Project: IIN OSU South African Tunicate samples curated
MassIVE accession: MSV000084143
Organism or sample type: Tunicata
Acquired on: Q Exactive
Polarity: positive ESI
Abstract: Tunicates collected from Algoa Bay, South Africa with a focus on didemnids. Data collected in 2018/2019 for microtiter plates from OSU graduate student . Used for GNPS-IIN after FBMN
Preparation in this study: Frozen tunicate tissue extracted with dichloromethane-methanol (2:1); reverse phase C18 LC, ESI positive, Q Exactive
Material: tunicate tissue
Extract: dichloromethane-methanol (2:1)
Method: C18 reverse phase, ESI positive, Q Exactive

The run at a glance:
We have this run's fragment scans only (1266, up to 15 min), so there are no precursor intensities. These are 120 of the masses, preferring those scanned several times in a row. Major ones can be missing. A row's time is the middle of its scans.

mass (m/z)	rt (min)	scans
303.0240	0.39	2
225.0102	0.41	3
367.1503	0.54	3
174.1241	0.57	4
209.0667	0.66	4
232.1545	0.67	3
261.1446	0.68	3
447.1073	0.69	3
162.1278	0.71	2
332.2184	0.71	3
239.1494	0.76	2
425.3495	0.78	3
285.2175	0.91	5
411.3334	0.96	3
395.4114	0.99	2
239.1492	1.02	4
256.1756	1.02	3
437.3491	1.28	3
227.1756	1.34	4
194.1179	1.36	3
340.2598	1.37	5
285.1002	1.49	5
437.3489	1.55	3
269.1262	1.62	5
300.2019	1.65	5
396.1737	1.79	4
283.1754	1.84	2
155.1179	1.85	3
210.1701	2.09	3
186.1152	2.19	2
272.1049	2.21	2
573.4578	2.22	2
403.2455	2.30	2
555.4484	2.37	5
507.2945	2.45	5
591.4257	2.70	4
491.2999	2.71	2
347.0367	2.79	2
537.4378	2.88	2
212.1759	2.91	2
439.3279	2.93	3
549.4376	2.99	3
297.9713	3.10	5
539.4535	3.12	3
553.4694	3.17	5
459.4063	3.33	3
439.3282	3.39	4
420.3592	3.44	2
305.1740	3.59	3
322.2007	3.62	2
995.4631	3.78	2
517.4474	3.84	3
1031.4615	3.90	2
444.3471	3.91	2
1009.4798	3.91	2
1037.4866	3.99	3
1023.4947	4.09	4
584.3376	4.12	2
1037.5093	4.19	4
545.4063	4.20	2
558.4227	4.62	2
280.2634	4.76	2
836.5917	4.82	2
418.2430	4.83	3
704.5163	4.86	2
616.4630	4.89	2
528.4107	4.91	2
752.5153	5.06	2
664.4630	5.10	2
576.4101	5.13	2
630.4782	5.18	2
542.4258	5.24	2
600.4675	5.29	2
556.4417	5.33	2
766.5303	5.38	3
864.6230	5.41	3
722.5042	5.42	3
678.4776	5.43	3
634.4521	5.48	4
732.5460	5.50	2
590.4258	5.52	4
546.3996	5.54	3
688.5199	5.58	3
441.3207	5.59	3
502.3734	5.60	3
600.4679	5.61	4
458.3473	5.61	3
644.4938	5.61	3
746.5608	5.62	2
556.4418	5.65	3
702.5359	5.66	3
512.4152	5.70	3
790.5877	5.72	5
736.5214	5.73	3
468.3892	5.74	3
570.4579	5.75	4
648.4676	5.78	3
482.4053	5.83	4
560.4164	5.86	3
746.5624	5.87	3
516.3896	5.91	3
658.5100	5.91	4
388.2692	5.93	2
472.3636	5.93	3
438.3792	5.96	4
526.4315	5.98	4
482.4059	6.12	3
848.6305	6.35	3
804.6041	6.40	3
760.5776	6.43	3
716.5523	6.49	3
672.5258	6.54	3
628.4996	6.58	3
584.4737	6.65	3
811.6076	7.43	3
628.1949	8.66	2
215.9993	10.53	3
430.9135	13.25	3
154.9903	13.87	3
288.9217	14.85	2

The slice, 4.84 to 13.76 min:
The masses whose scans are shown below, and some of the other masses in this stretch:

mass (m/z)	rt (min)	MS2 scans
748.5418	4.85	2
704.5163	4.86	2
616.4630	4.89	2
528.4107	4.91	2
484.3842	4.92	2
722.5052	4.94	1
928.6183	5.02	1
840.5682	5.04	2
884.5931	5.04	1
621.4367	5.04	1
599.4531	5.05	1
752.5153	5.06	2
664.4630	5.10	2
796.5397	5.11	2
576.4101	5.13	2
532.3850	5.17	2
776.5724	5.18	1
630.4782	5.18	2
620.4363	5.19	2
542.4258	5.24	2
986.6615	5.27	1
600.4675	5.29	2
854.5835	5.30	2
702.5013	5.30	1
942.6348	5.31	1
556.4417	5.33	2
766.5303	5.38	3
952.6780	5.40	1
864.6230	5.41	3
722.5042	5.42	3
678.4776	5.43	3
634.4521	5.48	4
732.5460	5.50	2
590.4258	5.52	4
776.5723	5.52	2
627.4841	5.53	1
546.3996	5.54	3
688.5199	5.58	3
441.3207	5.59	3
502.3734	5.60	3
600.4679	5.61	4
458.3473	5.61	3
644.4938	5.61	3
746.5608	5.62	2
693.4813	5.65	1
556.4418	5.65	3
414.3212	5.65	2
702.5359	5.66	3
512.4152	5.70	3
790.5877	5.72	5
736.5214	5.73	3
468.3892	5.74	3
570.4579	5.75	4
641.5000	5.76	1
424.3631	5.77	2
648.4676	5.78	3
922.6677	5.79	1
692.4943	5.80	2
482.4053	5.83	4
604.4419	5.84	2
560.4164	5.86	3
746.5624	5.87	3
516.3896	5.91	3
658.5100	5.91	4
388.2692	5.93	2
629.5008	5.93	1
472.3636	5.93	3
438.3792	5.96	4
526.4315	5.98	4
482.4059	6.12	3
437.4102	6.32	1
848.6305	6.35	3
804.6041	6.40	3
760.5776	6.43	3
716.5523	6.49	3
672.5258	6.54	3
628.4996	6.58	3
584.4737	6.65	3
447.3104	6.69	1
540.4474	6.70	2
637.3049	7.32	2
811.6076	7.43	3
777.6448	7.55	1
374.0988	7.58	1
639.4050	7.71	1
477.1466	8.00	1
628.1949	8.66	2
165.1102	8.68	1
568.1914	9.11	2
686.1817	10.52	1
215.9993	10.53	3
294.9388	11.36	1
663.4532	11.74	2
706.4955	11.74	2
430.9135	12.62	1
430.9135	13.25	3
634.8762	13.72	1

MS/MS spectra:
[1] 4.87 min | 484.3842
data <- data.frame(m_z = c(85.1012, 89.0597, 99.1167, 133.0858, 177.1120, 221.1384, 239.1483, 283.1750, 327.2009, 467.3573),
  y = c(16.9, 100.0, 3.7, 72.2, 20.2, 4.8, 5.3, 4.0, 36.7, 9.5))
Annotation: Tentatively CCCCCCCCCCOCCOCCOCCOCCOCCOCCOCCO or a related isomer (C24H50O8, [M+NH4]+). Confidence 0.65. Class: Organooxygen compounds.
Annotated peaks:
467.3573 C24H51O8+ loss of NH3
327.2009 C14H31O8+ loss of C10H23N
239.1483 C10H23O6+
221.1384 C10H21O5+
177.1120 C8H17O4+
133.0858 C6H13O3+
89.0597 C4H9O2+
85.1012 C6H13+

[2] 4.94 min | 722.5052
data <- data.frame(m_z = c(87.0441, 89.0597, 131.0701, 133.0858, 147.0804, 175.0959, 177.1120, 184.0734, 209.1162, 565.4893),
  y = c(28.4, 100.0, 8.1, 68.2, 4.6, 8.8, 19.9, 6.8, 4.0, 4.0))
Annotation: C37H72NO12+; most likely C37H68O12 as [M+NH4]+. No structure assigned. Confidence 0.76.
Annotated peaks:
177.1120 C8H17O4+
175.0959 C8H15O4+
147.0804 C10H11O+
133.0858 C6H13O3+
131.0701 C6H11O3+
89.0597 C4H9O2+
87.0441 C4H7O2+
Candidates for C37H68O12 [M+NH4]+, with the chance of each:
CCCCCCCCCc1ccc(OCCOCCOCCOCCOCCOCCOCCOCCOCCOCCOCCO)cc1 50%
something else 50%

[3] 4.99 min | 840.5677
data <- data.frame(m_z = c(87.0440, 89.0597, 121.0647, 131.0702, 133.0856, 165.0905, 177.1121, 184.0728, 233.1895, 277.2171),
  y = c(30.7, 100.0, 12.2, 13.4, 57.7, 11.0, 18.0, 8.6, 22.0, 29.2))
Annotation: C42H82NO15+; most likely C42H78O15 as [M+NH4]+. No structure assigned. Confidence 0.72.
Annotated peaks:
277.2171 C18H29O2+
233.1895 C16H25O+
177.1121 C8H17O4+
165.0905 C10H13O2+
133.0856 C6H13O3+
131.0702 C6H11O3+
121.0647 C8H9O+
89.0597 C4H9O2+
87.0440 C4H7O2+

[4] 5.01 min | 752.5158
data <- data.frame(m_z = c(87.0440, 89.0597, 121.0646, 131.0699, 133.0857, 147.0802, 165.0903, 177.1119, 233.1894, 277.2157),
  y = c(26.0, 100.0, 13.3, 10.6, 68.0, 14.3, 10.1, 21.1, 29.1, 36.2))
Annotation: [M+NH4]+ of C38H70O13; best candidate, uncertain: CC(C)(C)CC(C)(C)c1ccc(OCCOCCOCCOCCOCCOCCOCCOCCOCCOCCOCCOCCO)cc1. Confidence 0.59. Class: Benzene and substituted derivatives.
Annotated peaks:
277.2157 C18H29O2+
233.1894 C16H25O+
177.1119 C8H17O4+
165.0903 C10H13O2+
147.0802 C10H11O+
133.0857 C6H13O3+
131.0699 C6H11O3+
121.0646 C8H9O+
89.0597 C4H9O2+
87.0440 C4H7O2+
Candidates for C38H70O13 [M+NH4]+, with the chance of each:
CC(C)(C)CC(C)(C)c1ccc(OCCOCCOCCOCCOCCOCCOCCOCCOCCOCCOCCOCCO)cc1 59%
CCCCCCCCc1ccc(OCCOCCOCCOCCOCCOCCOCCOCCOCCOCCOCCOCCO)cc1 8%
something else 33%

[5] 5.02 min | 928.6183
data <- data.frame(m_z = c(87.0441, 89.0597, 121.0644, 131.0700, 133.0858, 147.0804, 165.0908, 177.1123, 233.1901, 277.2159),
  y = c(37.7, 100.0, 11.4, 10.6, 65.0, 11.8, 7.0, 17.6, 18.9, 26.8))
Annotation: Tentatively CC(C)(C)CC(C)(C)c1ccc(OCCOCCOCCOCCOCCOCCOCCOCCOCCOCCOCCOCCOCCOCCOCCOCCO)cc1 or a related isomer (C46H86O17, [M+NH4]+). Confidence 0.50.
Annotated peaks:
277.2159 C18H29O2+
233.1901 C16H25O+
177.1123 C8H17O4+
165.0908 C10H13O2+
147.0804 C10H11O+
133.0858 C6H13O3+
131.0700 C6H11O3+
121.0644 C8H9O+
89.0597 C4H9O2+
87.0441 C4H7O2+
Candidates for C46H86O17 [M+NH4]+, with the chance of each:
CC(C)(C)CC(C)(C)c1ccc(OCCOCCOCCOCCOCCOCCOCCOCCOCCOCCOCCOCCOCCOCCOCCOCCO)cc1 32%
CCCCCCCCc1ccc(OCCOCCOCCOCCOCCOCCOCCOCCOCCOCCOCCOCCOCCOCCOCCOCCO)cc1 14%
something else 54%

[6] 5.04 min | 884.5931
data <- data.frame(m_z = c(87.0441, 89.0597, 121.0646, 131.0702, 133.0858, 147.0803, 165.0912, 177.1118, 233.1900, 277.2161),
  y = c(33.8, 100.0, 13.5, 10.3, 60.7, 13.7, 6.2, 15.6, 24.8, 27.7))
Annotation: [M+NH4]+ of C44H82O16; best candidate, uncertain: CC(C)(C)CC(C)(C)c1ccc(OCCOCCOCCOCCOCCOCCOCCOCCOCCOCCOCCOCCOCCOCCOCCO)cc1. Confidence 0.56.
Annotated peaks:
277.2161 C18H29O2+
233.1900 C16H25O+
177.1118 C8H17O4+
165.0912 C10H13O2+
147.0803 C10H11O+
133.0858 C6H13O3+
131.0702 C6H11O3+
121.0646 C8H9O+
89.0597 C4H9O2+
87.0441 C4H7O2+
Candidates for C44H82O16 [M+NH4]+, with the chance of each:
CC(C)(C)CC(C)(C)c1ccc(OCCOCCOCCOCCOCCOCCOCCOCCOCCOCCOCCOCCOCCOCCOCCO)cc1 56%
something else 44%

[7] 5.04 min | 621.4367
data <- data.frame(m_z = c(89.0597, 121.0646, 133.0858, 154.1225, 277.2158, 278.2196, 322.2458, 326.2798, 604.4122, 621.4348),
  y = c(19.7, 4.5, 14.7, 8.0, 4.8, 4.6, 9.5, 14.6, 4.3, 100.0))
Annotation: Ion formula C32H62NO10+; adduct and structure open. The selected precursor is its M+1 isotope peak. Confidence 0.96.

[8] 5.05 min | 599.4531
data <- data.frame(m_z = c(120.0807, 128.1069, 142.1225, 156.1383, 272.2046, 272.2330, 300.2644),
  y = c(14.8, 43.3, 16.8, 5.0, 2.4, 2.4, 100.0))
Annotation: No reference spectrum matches. Formula candidates: C35H59N4O4+, score 0.15. Low-mass fragments fit 120.0807 C8H10N+.

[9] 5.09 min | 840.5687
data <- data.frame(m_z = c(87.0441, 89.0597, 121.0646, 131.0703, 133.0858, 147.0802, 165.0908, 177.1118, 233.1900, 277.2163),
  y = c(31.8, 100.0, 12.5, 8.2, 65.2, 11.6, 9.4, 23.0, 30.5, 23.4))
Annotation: C42H82NO15+; most likely C42H78O15 as [M+NH4]+. No structure assigned. Confidence 0.72.
Annotated peaks:
277.2163 C18H29O2+
233.1900 C16H25O+
177.1118 C8H17O4+
165.0908 C10H13O2+
147.0802 C10H11O+
133.0858 C6H13O3+
131.0703 C6H11O3+
121.0646 C8H9O+
89.0597 C4H9O2+
87.0441 C4H7O2+

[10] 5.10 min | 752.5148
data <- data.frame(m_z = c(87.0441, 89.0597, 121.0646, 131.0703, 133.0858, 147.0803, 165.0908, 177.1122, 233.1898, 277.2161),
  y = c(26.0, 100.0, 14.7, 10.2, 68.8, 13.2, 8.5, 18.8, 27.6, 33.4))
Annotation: [M+NH4]+ of C38H70O13; best candidate, uncertain: CC(C)(C)CC(C)(C)c1ccc(OCCOCCOCCOCCOCCOCCOCCOCCOCCOCCOCCOCCO)cc1. Confidence 0.59. Class: Benzene and substituted derivatives.
Annotated peaks:
277.2161 C18H29O2+
233.1898 C16H25O+
177.1122 C8H17O4+
165.0908 C10H13O2+
147.0803 C10H11O+
133.0858 C6H13O3+
131.0703 C6H11O3+
121.0646 C8H9O+
89.0597 C4H9O2+
87.0441 C4H7O2+
Candidates for C38H70O13 [M+NH4]+, with the chance of each:
CC(C)(C)CC(C)(C)c1ccc(OCCOCCOCCOCCOCCOCCOCCOCCOCCOCCOCCOCCO)cc1 59%
CCCCCCCCc1ccc(OCCOCCOCCOCCOCCOCCOCCOCCOCCOCCOCCOCCO)cc1 8%
something else 33%

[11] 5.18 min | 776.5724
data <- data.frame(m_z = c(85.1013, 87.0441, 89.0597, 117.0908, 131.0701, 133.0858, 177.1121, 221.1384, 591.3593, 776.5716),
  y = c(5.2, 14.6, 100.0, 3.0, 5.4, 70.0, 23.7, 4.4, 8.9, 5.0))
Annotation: Best ion formula, uncertain: C38H82NO14+. Confidence 0.50. Class: Organooxygen compounds.
Annotated peaks:
776.5716 precursor
591.3593 C26H55O14+ loss of C12H27N
221.1384 C10H21O5+
177.1121 C8H17O4+
133.0858 C6H13O3+
131.0701 C6H11O3+
89.0597 C4H9O2+
87.0441 C4H7O2+
85.1013 C6H13+
Candidates for C38H78O14 [M+NH4]+, with the chance of each:
CCCCCCCCCCCCOCCOCCOCCOCCOCCOCCOCCOCCOCCOCCOCCOCCOCCO 42%
something else 58%

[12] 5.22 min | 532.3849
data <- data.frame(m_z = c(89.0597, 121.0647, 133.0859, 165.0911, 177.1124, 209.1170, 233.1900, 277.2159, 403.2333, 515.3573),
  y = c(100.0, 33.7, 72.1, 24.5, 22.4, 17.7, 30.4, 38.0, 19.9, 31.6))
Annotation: [M+NH4]+ of C28H50O8, probably CC(C)(C)CC(C)(C)c1ccc(OCCOCCOCCOCCOCCOCCOCCO)cc1. Confidence 0.72.
Annotated peaks:
515.3573 C28H51O8+ loss of NH3
403.2333 C20H35O8+ (piece *c1ccc(OCCOCCOCCOCCOCCOCCOCCO)cc1)
277.2159 C18H29O2+ (piece *CCOCCOc1ccc(C(C)(C)CC(C)(C)C)cc1)
233.1900 C16H25O+ (piece *CCOc1ccc(C(C)(C)CC(C)(C)C)cc1)
209.1170 C12H17O3+
165.0911 C10H13O2+
121.0647 C8H9O+
Candidates for C28H50O8 [M+NH4]+, with the chance of each:
CC(C)(C)CC(C)(C)c1ccc(OCCOCCOCCOCCOCCOCCOCCO)cc1 72%
something else 28%

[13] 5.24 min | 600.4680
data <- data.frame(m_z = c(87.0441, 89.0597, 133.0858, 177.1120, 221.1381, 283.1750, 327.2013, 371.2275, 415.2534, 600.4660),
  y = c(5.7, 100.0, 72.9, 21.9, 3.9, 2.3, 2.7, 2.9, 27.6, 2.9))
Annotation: Likely Polidocanol, CCCCCCCCCCCCOCCOCCOCCOCCOCCOCCOCCOCCOCCO or a close isomer (C30H62O10, [M+NH4]+). Confidence 0.86. Class: Organooxygen compounds.
Annotated peaks:
600.4660 precursor
415.2534 C18H39O10+ loss of C12H27N
177.1120 C8H17O4+
133.0858 C6H13O3+
89.0597 C4H9O2+
87.0441 C4H7O2+

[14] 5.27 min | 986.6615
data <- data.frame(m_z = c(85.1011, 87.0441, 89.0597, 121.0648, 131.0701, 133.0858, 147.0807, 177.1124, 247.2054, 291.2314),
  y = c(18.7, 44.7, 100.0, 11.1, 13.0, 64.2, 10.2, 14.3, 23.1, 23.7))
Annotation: [M+NH4]+ of C49H92O18; best candidate, uncertain: CCCCCCCCCc1ccc(OCCOCCOCCOCCOCCOCCOCCOCCOCCOCCOCCOCCOCCOCCOCCOCCOCCO)cc1. Confidence 0.60.
Annotated peaks:
291.2314 C19H31O2+
247.2054 C17H27O+
177.1124 C8H17O4+
147.0807 C10H11O+
133.0858 C6H13O3+
131.0701 C6H11O3+
121.0648 C8H9O+
89.0597 C4H9O2+
87.0441 C4H7O2+
85.1011 C6H13+
Candidates for C49H92O18 [M+NH4]+, with the chance of each:
CCCCCCCCCc1ccc(OCCOCCOCCOCCOCCOCCOCCOCCOCCOCCOCCOCCOCCOCCOCCOCCOCCO)cc1 60%
something else 40%

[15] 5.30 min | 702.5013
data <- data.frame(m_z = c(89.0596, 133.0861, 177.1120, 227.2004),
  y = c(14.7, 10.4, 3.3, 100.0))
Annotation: Likely CCCCCCCCCCCC(=O)OCCOCCOCCOCCOCCOCCOCCOCCOCCOCCOCCO or a close isomer (C34H68O13, [M+NH4]+). Confidence 0.74. Class: Fatty Acyls.
Annotated peaks:
227.2004 C14H27O2+
133.0861 C6H13O3+
89.0596 C4H9O2+

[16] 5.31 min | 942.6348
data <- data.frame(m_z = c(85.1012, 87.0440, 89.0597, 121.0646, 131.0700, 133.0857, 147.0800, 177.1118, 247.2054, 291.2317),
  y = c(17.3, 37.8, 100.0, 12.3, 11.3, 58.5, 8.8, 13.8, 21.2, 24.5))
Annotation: Tentatively CCCCCCCCCc1ccc(OCCOCCOCCOCCOCCOCCOCCOCCOCCOCCOCCOCCOCCOCCOCCOCCO)cc1 or a related isomer (C47H88O17, [M+NH4]+). Confidence 0.52.
Annotated peaks:
291.2317 C19H31O2+
247.2054 C17H27O+
177.1118 C8H17O4+
147.0800 C10H11O+
133.0857 C6H13O3+
131.0700 C6H11O3+
121.0646 C8H9O+
89.0597 C4H9O2+
87.0440 C4H7O2+
85.1012 C6H13+
Candidates for C47H88O17 [M+NH4]+, with the chance of each:
CCCCCCCCCc1ccc(OCCOCCOCCOCCOCCOCCOCCOCCOCCOCCOCCOCCOCCOCCOCCOCCO)cc1 37%
CCCCCCC(C)(C)c1ccc(OCCOCCOCCOCCOCCOCCOCCOCCOCCOCCOCCOCCOCCOCCOCCOCCO)cc1 7%
CCCCCC(C)(CC)c1ccc(OCCOCCOCCOCCOCCOCCOCCOCCOCCOCCOCCOCCOCCOCCOCCOCCO)cc1 6%
CCCC(C)(CC(C)C)c1ccc(OCCOCCOCCOCCOCCOCCOCCOCCOCCOCCOCCOCCOCCOCCOCCOCCO)cc1 6%
something else 44%

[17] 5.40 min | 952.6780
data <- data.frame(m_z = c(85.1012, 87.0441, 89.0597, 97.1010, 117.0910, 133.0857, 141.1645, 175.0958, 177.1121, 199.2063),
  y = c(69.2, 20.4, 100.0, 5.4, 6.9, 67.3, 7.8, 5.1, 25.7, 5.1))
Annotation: Tentatively CCCCCCCCCCCCOCCOCCOCCOCCOCCOCCOCCOCCOCCOCCOCCOCCOCCOCCOCCOCCOCCO or a related isomer (C46H94O18, [M+NH4]+). Confidence 0.55. Class: Organooxygen compounds.
Annotated peaks:
199.2063 C13H27O+
177.1121 C8H17O4+
175.0958 C8H15O4+
141.1645 C10H21+
133.0857 C6H13O3+
117.0910 C6H13O2+
97.1010 C7H13+
89.0597 C4H9O2+
87.0441 C4H7O2+
85.1012 C6H13+

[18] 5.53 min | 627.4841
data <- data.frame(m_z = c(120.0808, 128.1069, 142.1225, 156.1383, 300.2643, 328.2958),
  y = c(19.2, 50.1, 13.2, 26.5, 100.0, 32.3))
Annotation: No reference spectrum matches. Formula candidates: C37H63N4O4+, score 0.14. Low-mass fragments fit 120.0808 C8H10N+.

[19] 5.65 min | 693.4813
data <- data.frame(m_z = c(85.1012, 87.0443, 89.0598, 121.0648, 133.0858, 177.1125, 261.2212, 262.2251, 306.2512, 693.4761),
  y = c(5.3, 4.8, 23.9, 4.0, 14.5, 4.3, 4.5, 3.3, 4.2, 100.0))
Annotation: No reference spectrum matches. No confident formula. Low-mass fragments fit 89.0598 C4H9O2+, 87.0443 C4H7O2+, 85.1012 C6H13+.

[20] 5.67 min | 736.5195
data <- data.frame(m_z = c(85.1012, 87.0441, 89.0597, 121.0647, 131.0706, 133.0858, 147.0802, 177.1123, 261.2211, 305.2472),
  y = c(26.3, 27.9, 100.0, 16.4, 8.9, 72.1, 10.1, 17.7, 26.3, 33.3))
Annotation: C38H74NO12+; most likely C38H70O12 as [M+NH4]+. No structure assigned. Confidence 0.80. Class: Phenol ethers.
Annotated peaks:
305.2472 C20H33O2+
261.2211 C18H29O+
177.1123 C8H17O4+
147.0802 C10H11O+
133.0858 C6H13O3+
131.0706 C6H11O3+
121.0647 C8H9O+
89.0597 C4H9O2+
87.0441 C4H7O2+
85.1012 C6H13+
Candidates for C38H70O12 [M+NH4]+, with the chance of each:
CCCCCCCCCCc1ccc(OCCOCCOCCOCCOCCOCCOCCOCCOCCOCCOCCO)cc1 (in silico) 12%
something else 88%

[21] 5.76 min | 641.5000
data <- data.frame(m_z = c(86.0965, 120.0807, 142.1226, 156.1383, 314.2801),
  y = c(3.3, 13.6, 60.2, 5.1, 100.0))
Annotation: Best ion formula, uncertain: C38H65N4O4+. Confidence 0.51.
Annotated peaks:
314.2801 C17H36N3O2+
156.1383 C9H18NO+
142.1226 C8H16NO+
120.0807 C8H10N+

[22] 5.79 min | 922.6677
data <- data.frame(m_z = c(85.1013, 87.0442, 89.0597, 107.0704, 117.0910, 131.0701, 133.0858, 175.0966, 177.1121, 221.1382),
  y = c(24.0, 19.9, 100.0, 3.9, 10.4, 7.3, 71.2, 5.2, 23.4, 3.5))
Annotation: C45H96NO17+; most likely C45H92O17 as [M+NH4]+. No structure assigned. Confidence 0.86.
Annotated peaks:
177.1121 C8H17O4+
175.0966 C8H15O4+
133.0858 C6H13O3+
131.0701 C6H11O3+
117.0910 C6H13O2+
89.0597 C4H9O2+
87.0442 C4H7O2+
85.1013 C6H13+
Candidates for C45H92O17 [M+NH4]+, with the chance of each:
CCCCCCCCCCCCCOCCOCCOCCOCCOCCOCCOCCOCCOCCOCCOCCOCCOCCOCCOCCOCCO 41%
CC(C)CCCCCCCCCCOCCOCCOCCOCCOCCOCCOCCOCCOCCOCCOCCOCCOCCOCCOCCOCCO 3%
something else 56%

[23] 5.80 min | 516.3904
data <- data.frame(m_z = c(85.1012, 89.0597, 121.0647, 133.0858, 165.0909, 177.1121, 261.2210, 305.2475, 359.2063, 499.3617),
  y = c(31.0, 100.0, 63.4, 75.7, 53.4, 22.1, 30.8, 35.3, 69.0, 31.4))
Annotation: Tentatively CCCCCCCCCCc1ccc(OCCOCCOCCOCCOCCOCCO)cc1 or a related isomer (C28H50O7, [M+NH4]+). Confidence 0.52. Class: Benzene and substituted derivatives.
Annotated peaks:
499.3617 C28H51O7+ loss of NH3
359.2063 C18H31O7+ loss of C10H23N
261.2210 C18H29O+
165.0909 C10H13O2+
121.0647 C8H9O+
85.1012 C6H13+
Candidates for C28H50O7 [M+NH4]+, with the chance of each:
CCCCCCCCCCc1ccc(OCCOCCOCCOCCOCCOCCO)cc1 30%
CCCCCCCC(C)(C)c1ccc(OCCOCCOCCOCCOCCOCCO)cc1 (in silico) 3%
something else 67%

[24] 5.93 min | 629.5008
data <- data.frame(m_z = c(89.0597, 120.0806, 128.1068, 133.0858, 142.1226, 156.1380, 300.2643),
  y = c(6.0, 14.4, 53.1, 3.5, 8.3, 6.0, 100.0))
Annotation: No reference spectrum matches. Formula candidates: C37H65N4O4+, score 0.17. Low-mass fragments fit 120.0806 C8H10N+, 89.0597 C4H9O2+.

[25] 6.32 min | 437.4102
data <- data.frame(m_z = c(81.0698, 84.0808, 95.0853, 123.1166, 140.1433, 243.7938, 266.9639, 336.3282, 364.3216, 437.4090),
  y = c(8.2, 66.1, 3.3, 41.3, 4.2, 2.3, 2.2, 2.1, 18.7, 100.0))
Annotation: C27H53N2O2+; most likely C27H52N2O2 as [M+H]+. No structure assigned. Confidence 0.87.
Annotated peaks:
437.4090 precursor
364.3216 C23H42NO2+ loss of C4H11N
140.1433 C9H18N+
123.1166 C9H15+
95.0853 C7H11+
84.0808 C5H10N+
81.0698 C6H9+
Candidates for C27H52N2O2 [M+H]+, with the chance of each:
CCCCCCCCCCCCCCCCC(=O)C(=O)NC1CC(C)(C)NC(C)(C)C1 (in silico) 13%
CCCCCCC(O)CC=CCCCCCCCC(=O)NC1CC(C)(C)NC(C)(C)C1 (in silico) 7%
something else 80%

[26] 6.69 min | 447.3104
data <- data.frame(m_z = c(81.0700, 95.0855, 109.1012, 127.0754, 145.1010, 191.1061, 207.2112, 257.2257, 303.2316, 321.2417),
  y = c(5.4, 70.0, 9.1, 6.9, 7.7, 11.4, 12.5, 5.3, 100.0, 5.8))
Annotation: Best ion formula, uncertain: C27H43O5+. Confidence 0.85.
Annotated peaks:
321.2417 C20H33O3+ loss of C7H10O2
303.2316 C20H31O2+ loss of C7H12O3
257.2257 C19H29+ loss of C8H14O5
207.2112 C15H27+
191.1061 C12H15O2+
145.1010 C11H13+
127.0754 C7H11O2+
109.1012 C8H13+
95.0855 C7H11+
81.0700 C6H9+
Candidates for C27H42O5 [M+H]+, with the chance of each:
CC(C)=CCCC(C)C1CCC(C)c2c1cc(C)c(OC1OC(C)C(O)C(O)C1C)c2O 8%
CC(C)CCCC(C)C1CCC2C(=CC(=O)OC3(C)CCC(O)CC3=O)C(=O)CCC21C 4%
something else 88%

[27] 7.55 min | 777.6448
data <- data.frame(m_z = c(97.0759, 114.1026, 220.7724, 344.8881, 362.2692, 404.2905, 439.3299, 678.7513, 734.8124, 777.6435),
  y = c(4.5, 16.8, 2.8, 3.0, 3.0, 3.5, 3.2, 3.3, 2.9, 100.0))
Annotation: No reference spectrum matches. No confident formula. Low-mass fragments fit 97.0759 C5H9N2+.

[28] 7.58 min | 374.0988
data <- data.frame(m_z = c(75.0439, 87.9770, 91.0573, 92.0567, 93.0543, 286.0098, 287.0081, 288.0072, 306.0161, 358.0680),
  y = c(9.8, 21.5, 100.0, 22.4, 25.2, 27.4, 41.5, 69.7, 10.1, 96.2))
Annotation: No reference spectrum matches. Formula candidates: C18H20N3O2S2+, score 0.27. Low-mass fragments fit 93.0543 C3H9O3+, 75.0439 C3H7O2+.

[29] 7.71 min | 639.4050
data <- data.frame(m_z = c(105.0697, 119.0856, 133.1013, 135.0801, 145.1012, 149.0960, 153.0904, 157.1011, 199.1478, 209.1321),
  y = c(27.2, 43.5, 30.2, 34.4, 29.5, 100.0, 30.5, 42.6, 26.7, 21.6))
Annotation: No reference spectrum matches. Formula candidates: C42H55O5+, score 0.19. Low-mass fragments fit 157.1011 C12H13+, 145.1012 C11H13+, 133.1013 C10H13+, 119.0856 C9H11+, 105.0697 C8H9+.

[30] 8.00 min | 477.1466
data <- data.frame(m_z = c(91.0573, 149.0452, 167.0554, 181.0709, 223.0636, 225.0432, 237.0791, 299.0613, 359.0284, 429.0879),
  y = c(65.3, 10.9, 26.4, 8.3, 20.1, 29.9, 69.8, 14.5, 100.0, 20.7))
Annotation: Reads as siloxane background ion. Confidence 0.95.

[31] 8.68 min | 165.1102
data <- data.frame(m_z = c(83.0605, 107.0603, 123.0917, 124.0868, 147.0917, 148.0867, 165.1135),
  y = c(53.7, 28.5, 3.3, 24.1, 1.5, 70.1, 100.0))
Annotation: The ion at 83.0605 would be the monomer if this is a proton-bound dimer. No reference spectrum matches. No confident formula. Low-mass fragments fit 83.0605 C4H7N2+.

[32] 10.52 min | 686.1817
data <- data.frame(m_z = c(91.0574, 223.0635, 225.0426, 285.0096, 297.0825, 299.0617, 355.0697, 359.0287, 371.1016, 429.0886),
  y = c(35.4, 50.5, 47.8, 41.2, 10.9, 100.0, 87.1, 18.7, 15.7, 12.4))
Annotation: Reads as siloxane background ion. Confidence 0.95.

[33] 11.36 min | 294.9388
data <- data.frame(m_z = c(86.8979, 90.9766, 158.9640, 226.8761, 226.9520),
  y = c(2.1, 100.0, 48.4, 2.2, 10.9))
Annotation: Reads as salt cluster ion. Confidence 0.80.

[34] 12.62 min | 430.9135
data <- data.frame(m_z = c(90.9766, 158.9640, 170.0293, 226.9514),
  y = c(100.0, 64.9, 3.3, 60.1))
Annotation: Reads as salt cluster ion. Confidence 0.84.

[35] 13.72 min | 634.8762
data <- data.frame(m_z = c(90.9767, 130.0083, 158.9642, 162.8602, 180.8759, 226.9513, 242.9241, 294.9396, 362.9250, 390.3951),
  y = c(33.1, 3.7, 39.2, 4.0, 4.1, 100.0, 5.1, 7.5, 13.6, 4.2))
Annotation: Reads as salt cluster ion. Confidence 0.80.

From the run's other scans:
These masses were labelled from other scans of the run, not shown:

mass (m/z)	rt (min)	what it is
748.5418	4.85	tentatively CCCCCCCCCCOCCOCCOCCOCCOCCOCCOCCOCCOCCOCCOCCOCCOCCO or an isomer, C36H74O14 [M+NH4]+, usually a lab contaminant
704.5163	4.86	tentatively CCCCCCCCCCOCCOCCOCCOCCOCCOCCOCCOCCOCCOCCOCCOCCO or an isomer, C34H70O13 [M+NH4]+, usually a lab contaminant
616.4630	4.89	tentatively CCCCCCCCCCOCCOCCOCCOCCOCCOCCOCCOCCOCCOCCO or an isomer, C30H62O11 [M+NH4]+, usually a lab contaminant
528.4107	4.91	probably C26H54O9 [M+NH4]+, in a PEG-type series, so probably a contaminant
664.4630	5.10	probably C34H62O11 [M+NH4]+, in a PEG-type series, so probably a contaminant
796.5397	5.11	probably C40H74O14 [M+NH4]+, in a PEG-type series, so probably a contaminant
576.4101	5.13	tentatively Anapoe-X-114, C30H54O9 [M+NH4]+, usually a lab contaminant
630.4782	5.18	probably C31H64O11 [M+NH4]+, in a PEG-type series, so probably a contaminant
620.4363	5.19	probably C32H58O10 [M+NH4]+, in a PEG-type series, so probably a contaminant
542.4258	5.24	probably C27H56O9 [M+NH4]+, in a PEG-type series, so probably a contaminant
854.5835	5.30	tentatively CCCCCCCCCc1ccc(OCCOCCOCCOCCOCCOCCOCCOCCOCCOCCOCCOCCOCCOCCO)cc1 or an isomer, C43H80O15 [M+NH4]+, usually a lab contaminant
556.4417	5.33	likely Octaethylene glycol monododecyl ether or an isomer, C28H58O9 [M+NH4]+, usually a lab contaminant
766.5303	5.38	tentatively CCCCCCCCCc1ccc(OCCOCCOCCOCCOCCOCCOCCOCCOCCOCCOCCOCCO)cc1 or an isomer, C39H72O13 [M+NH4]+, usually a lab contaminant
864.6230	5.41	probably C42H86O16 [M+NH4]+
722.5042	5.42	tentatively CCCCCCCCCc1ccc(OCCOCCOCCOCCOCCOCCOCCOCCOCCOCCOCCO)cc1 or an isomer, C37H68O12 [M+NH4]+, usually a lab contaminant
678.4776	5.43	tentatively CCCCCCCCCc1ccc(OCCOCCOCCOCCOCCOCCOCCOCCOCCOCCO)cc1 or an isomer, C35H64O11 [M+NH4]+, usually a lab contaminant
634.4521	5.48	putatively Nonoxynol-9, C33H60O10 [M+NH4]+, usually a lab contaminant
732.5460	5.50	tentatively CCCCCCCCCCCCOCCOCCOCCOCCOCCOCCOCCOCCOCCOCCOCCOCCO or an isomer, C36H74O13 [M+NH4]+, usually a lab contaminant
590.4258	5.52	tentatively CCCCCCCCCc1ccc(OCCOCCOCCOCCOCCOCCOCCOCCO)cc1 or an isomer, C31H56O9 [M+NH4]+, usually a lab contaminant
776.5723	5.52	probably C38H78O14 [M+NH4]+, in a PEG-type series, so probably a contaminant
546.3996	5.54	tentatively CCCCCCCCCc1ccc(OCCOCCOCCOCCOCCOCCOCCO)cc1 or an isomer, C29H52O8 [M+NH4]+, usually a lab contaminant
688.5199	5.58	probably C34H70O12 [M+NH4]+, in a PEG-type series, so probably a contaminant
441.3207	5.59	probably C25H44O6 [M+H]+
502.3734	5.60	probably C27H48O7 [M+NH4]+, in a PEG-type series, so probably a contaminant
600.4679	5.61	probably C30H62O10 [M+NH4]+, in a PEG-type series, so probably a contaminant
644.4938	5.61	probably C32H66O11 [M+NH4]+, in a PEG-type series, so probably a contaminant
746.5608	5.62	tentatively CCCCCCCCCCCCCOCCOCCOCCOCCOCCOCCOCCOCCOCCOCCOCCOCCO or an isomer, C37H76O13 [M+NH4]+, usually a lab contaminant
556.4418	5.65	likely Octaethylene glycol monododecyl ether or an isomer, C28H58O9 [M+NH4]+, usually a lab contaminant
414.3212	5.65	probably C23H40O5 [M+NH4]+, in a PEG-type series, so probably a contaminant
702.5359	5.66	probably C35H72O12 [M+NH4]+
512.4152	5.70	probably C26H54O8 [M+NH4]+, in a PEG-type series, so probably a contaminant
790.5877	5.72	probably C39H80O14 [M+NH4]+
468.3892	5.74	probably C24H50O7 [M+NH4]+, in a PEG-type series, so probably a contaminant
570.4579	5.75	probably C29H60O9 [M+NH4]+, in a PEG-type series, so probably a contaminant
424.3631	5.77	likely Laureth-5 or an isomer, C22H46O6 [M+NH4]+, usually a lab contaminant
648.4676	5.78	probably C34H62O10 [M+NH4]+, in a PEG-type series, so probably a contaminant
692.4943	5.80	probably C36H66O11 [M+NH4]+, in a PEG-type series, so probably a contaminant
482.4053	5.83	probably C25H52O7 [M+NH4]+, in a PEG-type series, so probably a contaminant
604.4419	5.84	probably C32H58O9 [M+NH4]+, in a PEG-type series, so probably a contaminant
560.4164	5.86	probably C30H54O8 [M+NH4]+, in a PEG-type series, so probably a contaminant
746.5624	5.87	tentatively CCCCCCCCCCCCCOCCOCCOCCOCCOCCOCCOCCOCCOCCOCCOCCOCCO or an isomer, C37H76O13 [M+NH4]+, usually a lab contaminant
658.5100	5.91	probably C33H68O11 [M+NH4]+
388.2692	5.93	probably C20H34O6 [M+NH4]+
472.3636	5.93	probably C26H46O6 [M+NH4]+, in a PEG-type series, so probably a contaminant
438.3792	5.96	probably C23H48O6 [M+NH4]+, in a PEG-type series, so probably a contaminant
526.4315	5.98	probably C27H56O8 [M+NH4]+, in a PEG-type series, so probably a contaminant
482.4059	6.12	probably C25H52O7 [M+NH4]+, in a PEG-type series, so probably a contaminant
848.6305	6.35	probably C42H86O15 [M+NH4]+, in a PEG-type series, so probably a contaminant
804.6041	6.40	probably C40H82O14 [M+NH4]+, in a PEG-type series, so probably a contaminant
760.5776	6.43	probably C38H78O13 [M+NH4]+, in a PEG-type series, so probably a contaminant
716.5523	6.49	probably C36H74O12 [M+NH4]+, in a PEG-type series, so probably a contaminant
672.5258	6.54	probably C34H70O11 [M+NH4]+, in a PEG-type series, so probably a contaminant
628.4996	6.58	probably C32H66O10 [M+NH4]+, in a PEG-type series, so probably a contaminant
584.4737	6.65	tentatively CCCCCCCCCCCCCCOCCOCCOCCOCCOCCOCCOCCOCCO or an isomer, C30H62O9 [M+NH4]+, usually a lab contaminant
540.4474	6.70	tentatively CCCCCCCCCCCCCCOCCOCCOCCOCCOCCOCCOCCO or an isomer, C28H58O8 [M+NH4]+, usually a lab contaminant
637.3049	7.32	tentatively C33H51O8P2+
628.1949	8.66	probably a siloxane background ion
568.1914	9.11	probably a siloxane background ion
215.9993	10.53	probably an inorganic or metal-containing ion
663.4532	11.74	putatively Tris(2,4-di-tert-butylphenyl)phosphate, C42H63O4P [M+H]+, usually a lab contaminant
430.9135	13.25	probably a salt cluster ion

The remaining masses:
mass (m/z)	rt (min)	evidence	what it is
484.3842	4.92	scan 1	tentatively CCCCCCCCCCOCCOCCOCCOCCOCCOCCOCCO or an isomer, C24H50O8 [M+NH4]+, usually a lab contaminant
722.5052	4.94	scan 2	probably C37H68O12 [M+NH4]+, in a PEG-type series, so probably a contaminant
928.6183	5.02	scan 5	tentatively CC(C)(C)CC(C)(C)c1ccc(OCCOCCOCCOCCOCCOCCOCCOCCOCCOCCOCCOCCOCCOCCOCCOCCO)cc1 or an isomer, C46H86O17 [M+NH4]+, usually a lab contaminant
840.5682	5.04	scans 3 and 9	probably C42H78O15 [M+NH4]+, in a PEG-type series, so probably a contaminant
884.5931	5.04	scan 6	tentatively CC(C)(C)CC(C)(C)c1ccc(OCCOCCOCCOCCOCCOCCOCCOCCOCCOCCOCCOCCOCCOCCOCCO)cc1, C44H82O16 [M+NH4]+, usually a lab contaminant
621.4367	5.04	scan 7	perhaps an isotope peak of C32H62NO10+
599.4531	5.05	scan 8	unknown
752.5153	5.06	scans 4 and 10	tentatively CC(C)(C)CC(C)(C)c1ccc(OCCOCCOCCOCCOCCOCCOCCOCCOCCOCCOCCOCCO)cc1, C38H70O13 [M+NH4]+, usually a lab contaminant
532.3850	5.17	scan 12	likely CC(C)(C)CC(C)(C)c1ccc(OCCOCCOCCOCCOCCOCCOCCO)cc1, C28H50O8 [M+NH4]+, usually a lab contaminant
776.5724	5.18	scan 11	tentatively C38H82NO14+, in a PEG-type series, so probably a contaminant
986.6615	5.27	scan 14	tentatively CCCCCCCCCc1ccc(OCCOCCOCCOCCOCCOCCOCCOCCOCCOCCOCCOCCOCCOCCOCCOCCOCCO)cc1, C49H92O18 [M+NH4]+, usually a lab contaminant
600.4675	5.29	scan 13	likely Polidocanol or an isomer, C30H62O10 [M+NH4]+, usually a lab contaminant
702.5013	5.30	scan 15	likely CCCCCCCCCCCC(=O)OCCOCCOCCOCCOCCOCCOCCOCCOCCOCCOCCO or an isomer, C34H68O13 [M+NH4]+, usually a lab contaminant
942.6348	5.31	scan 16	tentatively CCCCCCCCCc1ccc(OCCOCCOCCOCCOCCOCCOCCOCCOCCOCCOCCOCCOCCOCCOCCOCCO)cc1 or an isomer, C47H88O17 [M+NH4]+, usually a lab contaminant
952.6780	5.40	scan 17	tentatively CCCCCCCCCCCCOCCOCCOCCOCCOCCOCCOCCOCCOCCOCCOCCOCCOCCOCCOCCOCCOCCO or an isomer, C46H94O18 [M+NH4]+, usually a lab contaminant
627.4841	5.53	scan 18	unknown
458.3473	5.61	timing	probably [M+NH4]+ of the molecule that gives 441.3207 (C25H44O6)
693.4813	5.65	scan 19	unknown
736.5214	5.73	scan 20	probably C38H70O12 [M+NH4]+, in a PEG-type series, so probably a contaminant
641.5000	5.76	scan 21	tentatively C38H65N4O4+
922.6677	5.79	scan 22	probably C45H92O17 [M+NH4]+
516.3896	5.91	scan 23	tentatively CCCCCCCCCCc1ccc(OCCOCCOCCOCCOCCOCCO)cc1 or an isomer, C28H50O7 [M+NH4]+, usually a lab contaminant
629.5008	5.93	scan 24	unknown
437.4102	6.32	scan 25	probably C27H52N2O2 [M+H]+
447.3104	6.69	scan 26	tentatively C27H43O5+
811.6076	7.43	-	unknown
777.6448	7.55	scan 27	unknown
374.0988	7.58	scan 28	unknown
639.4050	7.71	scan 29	unknown
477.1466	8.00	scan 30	probably a siloxane background ion
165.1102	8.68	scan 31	unknown
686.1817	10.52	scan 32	probably a siloxane background ion
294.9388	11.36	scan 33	probably a salt cluster ion
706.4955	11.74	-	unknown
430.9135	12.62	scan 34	probably a salt cluster ion
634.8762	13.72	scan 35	probably a salt cluster ion

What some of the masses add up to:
- At 5.59 min, 2 masses probably come from one molecule, C25H44O6: 441.3207 [M+H]+ and 458.3473 [M+NH4]+.